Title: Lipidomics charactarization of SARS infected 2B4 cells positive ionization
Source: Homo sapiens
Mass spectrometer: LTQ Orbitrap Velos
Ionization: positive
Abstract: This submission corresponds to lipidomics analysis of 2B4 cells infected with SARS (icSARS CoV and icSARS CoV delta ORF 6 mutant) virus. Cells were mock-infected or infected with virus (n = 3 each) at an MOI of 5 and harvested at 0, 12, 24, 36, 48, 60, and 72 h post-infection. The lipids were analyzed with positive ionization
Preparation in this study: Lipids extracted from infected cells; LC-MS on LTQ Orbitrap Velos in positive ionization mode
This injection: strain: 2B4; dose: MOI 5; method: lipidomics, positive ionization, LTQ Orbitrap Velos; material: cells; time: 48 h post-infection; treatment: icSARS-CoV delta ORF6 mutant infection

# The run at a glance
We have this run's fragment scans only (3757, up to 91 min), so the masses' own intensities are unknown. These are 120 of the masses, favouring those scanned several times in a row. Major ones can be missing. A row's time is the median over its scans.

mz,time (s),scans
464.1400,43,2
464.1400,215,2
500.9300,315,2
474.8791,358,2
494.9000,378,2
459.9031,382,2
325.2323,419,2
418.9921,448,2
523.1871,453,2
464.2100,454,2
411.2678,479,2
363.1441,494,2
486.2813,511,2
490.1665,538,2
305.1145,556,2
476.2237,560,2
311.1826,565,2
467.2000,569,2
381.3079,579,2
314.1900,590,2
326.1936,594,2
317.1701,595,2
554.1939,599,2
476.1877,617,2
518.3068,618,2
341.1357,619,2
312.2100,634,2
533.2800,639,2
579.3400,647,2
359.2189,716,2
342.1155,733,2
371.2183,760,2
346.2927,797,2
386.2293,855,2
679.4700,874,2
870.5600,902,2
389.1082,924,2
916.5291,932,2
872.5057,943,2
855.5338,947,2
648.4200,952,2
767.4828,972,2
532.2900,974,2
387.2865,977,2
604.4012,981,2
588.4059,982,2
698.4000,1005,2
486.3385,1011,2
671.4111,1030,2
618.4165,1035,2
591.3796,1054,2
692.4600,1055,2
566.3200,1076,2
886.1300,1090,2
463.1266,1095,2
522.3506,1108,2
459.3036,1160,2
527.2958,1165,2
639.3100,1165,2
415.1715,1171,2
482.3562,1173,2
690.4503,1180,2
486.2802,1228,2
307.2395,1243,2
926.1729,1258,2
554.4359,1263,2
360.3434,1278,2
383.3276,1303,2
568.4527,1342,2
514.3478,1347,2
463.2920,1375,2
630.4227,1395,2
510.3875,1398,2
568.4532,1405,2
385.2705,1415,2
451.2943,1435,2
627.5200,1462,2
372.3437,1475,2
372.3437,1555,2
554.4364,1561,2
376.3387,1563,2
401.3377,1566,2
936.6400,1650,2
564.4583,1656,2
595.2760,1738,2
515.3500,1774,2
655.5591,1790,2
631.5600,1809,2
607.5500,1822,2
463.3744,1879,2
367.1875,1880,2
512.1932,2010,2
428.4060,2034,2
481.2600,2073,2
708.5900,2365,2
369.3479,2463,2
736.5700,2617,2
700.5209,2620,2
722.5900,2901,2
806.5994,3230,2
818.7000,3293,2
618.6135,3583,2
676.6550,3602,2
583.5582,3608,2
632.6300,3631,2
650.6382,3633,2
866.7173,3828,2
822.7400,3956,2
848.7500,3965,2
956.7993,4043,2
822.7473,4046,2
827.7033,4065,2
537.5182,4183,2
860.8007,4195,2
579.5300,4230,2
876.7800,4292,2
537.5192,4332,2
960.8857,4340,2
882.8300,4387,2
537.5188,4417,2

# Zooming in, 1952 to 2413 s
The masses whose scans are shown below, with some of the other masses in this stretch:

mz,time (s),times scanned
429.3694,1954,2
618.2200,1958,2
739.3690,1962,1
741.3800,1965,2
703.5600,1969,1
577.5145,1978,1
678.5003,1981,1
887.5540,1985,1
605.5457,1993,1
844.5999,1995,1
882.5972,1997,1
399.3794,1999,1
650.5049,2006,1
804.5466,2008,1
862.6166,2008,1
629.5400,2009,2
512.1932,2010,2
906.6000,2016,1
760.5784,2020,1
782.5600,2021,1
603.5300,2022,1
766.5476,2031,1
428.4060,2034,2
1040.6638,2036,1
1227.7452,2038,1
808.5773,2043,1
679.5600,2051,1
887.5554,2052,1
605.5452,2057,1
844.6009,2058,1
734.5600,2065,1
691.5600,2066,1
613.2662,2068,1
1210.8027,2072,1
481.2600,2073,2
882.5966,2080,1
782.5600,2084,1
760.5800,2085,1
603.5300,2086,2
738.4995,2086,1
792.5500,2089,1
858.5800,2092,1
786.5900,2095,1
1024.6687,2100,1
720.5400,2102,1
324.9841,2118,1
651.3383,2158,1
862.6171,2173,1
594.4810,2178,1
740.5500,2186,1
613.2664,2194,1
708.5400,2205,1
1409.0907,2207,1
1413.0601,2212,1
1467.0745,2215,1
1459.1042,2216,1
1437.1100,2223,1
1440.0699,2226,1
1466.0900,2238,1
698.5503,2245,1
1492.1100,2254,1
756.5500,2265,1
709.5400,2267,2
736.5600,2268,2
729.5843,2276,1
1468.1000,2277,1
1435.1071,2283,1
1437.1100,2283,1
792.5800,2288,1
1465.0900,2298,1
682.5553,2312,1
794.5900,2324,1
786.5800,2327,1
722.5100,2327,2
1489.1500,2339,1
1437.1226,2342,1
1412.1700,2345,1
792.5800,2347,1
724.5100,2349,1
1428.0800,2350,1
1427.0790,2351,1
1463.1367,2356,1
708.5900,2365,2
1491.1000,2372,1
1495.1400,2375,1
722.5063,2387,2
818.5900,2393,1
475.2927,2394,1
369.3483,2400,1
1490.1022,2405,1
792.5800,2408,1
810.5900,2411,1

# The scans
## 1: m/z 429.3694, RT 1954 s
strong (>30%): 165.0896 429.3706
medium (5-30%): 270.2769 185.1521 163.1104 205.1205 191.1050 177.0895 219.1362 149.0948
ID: Tentative composition C29H49O2+. Confidence 0.73. Class: Prenol lipids.
Peak assignments: m/z 149.0948 C10H13O+; m/z 163.1104 C11H15O+; m/z 165.0896 C10H13O2+; m/z 177.0895 C11H13O2+; m/z 185.1521 C11H21O2+; m/z 191.1050 C12H15O2+; m/z 205.1205 C13H17O2+; m/z 219.1362 C14H19O2+; m/z 429.3706 precursor

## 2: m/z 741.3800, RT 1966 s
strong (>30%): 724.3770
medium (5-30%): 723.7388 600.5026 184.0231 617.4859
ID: Tentative composition C42H53N4O8+. Confidence 0.55.
Chance of each structure for C42H52N4O8 [M+H]+: CC=CC(O)C(C)(C)C1CC=CC2NC2C=CC=Cc2nc(co2)C(=O)OC(C(C)(C)C(O)C=CC)CC=CC2NC2C=CC=Cc2nc(co2)C(=O)O1 8%; CC=CC(O)C(C)(C)C1CC=CC2CC(=CC=Cc3nc(co3)C(=O)OC(C(C)(C)C(O)C=CC)CC=CC3NC3C=CC=Cc3nc(co3)C(=O)O1)N2 3%; something else 89%
Peak assignments: m/z 184.0231 C7H6NO5+; m/z 724.3770 C42H52N4O7+•

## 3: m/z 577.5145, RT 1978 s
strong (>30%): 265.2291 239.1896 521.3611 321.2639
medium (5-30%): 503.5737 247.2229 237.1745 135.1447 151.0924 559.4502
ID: The ion is C37H69O4+. This scan alone may not settle the call.

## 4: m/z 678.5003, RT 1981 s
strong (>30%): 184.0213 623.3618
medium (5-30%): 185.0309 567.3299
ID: The ion is C36H73NO8P+. This scan alone may not settle the call.

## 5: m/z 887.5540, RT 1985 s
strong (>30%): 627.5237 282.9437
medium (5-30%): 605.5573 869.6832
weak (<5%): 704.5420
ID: The ion is C45H85NaO13P+. This scan alone may not settle the call.

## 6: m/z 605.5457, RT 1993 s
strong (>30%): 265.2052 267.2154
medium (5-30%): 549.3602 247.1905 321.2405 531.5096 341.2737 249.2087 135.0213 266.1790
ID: The ion is C39H73O4+. This scan alone may not settle the call.

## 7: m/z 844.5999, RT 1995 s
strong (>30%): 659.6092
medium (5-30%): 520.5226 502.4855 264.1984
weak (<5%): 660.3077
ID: Probably PS 40:2, C46H86NO10P, as [M+H]+. Confidence 0.78.

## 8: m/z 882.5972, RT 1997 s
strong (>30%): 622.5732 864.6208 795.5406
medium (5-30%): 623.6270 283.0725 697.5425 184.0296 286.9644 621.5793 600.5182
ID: Tentative composition C52H85NO8P+. This scan alone may not settle the call. Confidence 0.67.
Peak assignments: m/z 283.0725 C20H11O2+; m/z 622.5732 C39H76NO4+

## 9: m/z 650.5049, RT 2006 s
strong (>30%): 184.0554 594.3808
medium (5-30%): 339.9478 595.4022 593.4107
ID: Likely inorganic or metal-containing ion. This scan alone may not settle the call. Confidence 0.78.

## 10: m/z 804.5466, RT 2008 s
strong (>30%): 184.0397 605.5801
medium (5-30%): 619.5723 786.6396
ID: Tentative composition C46H79NO8P+. This scan alone may not settle the call.

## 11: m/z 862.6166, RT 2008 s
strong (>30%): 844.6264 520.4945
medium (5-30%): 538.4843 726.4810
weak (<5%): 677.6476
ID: Tentative composition C46H88NO13+. This scan alone may not settle the call. Some main peaks are unassigned, so the spectrum may be mixed.

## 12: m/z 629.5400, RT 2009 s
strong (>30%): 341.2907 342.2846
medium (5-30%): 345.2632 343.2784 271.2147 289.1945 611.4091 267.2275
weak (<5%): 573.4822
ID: Tentative formulas, best first: C36H73N2O6+, score 0.24.

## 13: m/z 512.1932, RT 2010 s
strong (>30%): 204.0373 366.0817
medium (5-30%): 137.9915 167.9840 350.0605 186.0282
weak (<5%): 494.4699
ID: The ion is C20H34NO14+. This scan alone may not settle the call. Some main peaks are unassigned, so the spectrum may be mixed.

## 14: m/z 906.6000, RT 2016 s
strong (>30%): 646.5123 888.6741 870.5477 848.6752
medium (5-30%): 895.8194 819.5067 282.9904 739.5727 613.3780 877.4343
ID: Tentative composition C47H89NO13P+.

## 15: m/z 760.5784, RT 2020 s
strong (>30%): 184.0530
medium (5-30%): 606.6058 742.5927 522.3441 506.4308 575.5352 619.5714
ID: Tentative composition C42H83NO8P+. This scan alone may not settle the call.

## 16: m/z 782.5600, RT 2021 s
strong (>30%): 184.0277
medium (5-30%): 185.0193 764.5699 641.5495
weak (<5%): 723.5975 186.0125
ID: Tentative composition C42H82NNaO8P+. This ion alone may not settle the call. Confidence 0.68.

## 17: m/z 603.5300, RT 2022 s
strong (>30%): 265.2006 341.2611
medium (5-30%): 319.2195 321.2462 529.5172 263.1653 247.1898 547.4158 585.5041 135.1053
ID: Tentative composition C39H71O4+.

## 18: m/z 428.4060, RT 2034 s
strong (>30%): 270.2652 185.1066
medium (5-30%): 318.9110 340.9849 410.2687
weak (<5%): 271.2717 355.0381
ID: The ion is C26H54NO3+. This scan alone may not settle the call.

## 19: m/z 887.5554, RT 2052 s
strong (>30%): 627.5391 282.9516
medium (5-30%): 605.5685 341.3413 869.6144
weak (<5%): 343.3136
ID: Tentative composition C47H84O13P+. This scan alone may not settle the call.

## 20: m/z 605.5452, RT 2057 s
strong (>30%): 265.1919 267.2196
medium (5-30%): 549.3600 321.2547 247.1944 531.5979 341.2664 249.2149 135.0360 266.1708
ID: Tentative composition C39H73O4+.
Peak assignments: m/z 265.1919 C20H25+; m/z 321.2547 C24H33+; m/z 341.2664 C20H37O4+

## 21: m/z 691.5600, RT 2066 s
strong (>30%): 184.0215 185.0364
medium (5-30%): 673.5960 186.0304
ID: Tentative composition C38H78N2O6P+. The selected precursor is its M+2 isotope peak.

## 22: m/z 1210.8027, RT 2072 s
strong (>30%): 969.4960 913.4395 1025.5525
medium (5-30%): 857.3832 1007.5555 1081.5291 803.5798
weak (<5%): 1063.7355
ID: Tentative composition C61H109N11NaO12+. This scan alone may not settle the call. Some main peaks are unassigned, so the spectrum may be mixed.

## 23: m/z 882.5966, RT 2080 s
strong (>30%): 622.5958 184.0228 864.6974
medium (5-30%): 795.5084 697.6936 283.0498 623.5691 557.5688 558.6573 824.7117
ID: Tentative composition C52H85NO8P+. This scan alone may not settle the call.

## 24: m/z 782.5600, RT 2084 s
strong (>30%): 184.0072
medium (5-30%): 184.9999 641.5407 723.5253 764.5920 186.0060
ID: Tentative composition C42H82NNaO8P+. This ion alone may not settle the call.

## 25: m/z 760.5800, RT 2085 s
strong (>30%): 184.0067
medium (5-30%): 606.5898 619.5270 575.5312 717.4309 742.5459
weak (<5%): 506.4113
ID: Tentative composition C42H83NO8P+. This scan alone may not settle the call.

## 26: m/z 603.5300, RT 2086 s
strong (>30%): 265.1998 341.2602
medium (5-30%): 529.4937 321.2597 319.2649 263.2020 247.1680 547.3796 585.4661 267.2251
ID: The ion is C39H71O4+. This scan alone may not settle the call.

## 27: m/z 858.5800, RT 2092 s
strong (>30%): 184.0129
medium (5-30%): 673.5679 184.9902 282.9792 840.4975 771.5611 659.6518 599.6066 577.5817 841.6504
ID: Tentative composition C46H85NO11P+.

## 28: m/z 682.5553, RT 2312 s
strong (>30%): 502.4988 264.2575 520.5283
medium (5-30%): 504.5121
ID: Likely inorganic or metal-containing ion. Confidence 0.80.

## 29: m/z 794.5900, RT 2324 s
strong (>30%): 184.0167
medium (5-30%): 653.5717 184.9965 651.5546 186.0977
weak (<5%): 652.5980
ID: Tentative composition C46H83NO7P+. The selected precursor is its M+2 isotope peak.

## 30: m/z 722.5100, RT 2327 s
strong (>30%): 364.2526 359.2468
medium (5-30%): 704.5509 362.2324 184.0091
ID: Tentative composition C41H73NO7P+.

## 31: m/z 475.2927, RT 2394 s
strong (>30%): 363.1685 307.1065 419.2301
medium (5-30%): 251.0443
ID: C28H44O4P+; most likely C28H43O4P as [M+H]+. No structure assigned. Confidence 0.99. Class: Organic phosphoric acids and derivatives.
Chance of each structure for C28H43O4P [M+H]+: bis(2,4-ditert-butylphenyl) hydrogen phosphate, CC(C)(C)c1ccc(OP(=O)(O)Oc2ccc(C(C)(C)C)cc2C(C)(C)C)c(C(C)(C)C)c1 36%; something else 64%
Peak assignments: m/z 251.0443 C12H12O4P+; m/z 307.1065 C16H20O4P+; m/z 363.1685 C20H28O4P+; m/z 419.2301 C24H36O4P+ (C4H8 lost)

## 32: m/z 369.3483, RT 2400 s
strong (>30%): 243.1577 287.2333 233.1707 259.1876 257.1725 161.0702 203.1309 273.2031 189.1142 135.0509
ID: Tentative composition C27H45+. This scan alone may not settle the call. Some main peaks are unassigned, so the spectrum may be mixed.

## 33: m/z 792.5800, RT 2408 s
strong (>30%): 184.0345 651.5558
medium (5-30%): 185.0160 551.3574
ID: Tentative composition C46H83NO7P+. Confidence 0.72.
Peak assignments: m/z 184.0345 C4H11NO5P+

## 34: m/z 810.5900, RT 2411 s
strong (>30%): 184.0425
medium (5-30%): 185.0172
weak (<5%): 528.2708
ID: Tentative composition C46H85NO8P+. This scan alone may not settle the call. Confidence 0.54.

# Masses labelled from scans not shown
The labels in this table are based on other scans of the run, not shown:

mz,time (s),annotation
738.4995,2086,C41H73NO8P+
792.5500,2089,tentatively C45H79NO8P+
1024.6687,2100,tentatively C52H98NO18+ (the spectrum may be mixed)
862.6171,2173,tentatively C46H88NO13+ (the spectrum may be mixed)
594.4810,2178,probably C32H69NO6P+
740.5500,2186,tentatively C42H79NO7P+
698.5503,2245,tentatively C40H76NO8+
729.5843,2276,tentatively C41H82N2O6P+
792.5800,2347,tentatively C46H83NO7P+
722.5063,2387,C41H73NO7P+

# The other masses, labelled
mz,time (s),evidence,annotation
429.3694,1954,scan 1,tentatively C29H49O2+
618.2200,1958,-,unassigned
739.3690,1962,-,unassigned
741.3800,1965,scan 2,tentatively C42H53N4O8+
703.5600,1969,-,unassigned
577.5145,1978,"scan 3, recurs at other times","probably C37H69O4+ (perhaps background, or a peak's tail)"
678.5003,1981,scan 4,probably C36H73NO8P+
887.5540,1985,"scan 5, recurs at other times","probably C45H85NaO13P+ (perhaps background, or a peak's tail)"
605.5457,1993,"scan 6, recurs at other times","probably C39H73O4+ (perhaps background, or a peak's tail)"
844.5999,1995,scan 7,"likely PS 40:2, C46H86NO10P [M+H]+"
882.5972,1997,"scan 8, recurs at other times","tentatively C52H85NO8P+ (perhaps background, or a peak's tail)"
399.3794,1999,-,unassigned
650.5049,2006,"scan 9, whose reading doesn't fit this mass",unassigned
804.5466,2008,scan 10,tentatively C46H79NO8P+
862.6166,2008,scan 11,tentatively C46H88NO13+ (the spectrum may be mixed)
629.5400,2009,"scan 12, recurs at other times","unassigned (perhaps background, or a peak's tail)"
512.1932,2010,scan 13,probably C20H34NO14+ (the spectrum may be mixed)
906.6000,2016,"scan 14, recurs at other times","tentatively C47H89NO13P+ (perhaps background, or a peak's tail)"
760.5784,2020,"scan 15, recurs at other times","tentatively C42H83NO8P+ (perhaps background, or a peak's tail)"
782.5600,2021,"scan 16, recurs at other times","tentatively C42H82NNaO8P+ (perhaps background, or a peak's tail)"
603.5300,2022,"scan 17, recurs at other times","tentatively C39H71O4+ (perhaps background, or a peak's tail)"
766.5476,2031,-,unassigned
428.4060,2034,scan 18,probably C26H54NO3+
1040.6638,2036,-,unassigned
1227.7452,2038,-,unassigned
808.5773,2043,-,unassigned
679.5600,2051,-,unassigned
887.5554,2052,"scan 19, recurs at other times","tentatively C47H84O13P+ (perhaps background, or a peak's tail)"
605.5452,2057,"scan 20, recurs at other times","tentatively C39H73O4+ (perhaps background, or a peak's tail)"
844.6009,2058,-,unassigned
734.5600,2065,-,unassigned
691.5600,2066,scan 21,perhaps an isotope peak of C38H78N2O6P+
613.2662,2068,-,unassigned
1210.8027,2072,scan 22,tentatively C61H109N11NaO12+ (the spectrum may be mixed)
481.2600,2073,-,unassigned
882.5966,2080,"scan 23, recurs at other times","tentatively C52H85NO8P+ (perhaps background, or a peak's tail)"
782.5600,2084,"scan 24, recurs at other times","tentatively C42H82NNaO8P+ (perhaps background, or a peak's tail)"
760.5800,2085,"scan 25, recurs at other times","tentatively C42H83NO8P+ (perhaps background, or a peak's tail)"
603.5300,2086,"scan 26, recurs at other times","probably C39H71O4+ (perhaps background, or a peak's tail)"
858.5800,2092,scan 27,tentatively C46H85NO11P+
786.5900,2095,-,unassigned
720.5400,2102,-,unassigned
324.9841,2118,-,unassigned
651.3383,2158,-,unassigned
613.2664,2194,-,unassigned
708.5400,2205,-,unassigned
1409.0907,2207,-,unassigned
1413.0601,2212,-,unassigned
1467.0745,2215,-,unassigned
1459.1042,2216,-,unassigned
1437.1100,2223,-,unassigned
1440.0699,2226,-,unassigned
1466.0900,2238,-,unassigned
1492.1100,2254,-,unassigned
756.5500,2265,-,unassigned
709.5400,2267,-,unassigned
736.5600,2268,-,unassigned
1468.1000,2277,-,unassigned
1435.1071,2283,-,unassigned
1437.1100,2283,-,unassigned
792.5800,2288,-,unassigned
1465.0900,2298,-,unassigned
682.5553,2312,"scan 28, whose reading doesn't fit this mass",unassigned
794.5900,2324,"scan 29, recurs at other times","perhaps an isotope peak of C46H83NO7P+ (perhaps background, or a peak's tail)"
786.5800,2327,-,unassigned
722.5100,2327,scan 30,tentatively C41H73NO7P+
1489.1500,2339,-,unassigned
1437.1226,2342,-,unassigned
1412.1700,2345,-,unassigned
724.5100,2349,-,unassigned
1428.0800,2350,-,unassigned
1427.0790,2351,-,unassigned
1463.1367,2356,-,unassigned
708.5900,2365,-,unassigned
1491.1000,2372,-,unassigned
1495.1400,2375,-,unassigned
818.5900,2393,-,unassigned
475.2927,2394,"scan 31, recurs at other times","probably C28H43O4P [M+H]+ (perhaps background, or a peak's tail)"
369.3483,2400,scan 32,tentatively C27H45+ (the spectrum may be mixed)
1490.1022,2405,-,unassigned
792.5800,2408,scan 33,tentatively C46H83NO7P+
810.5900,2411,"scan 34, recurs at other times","tentatively C46H85NO8P+ (perhaps background, or a peak's tail)"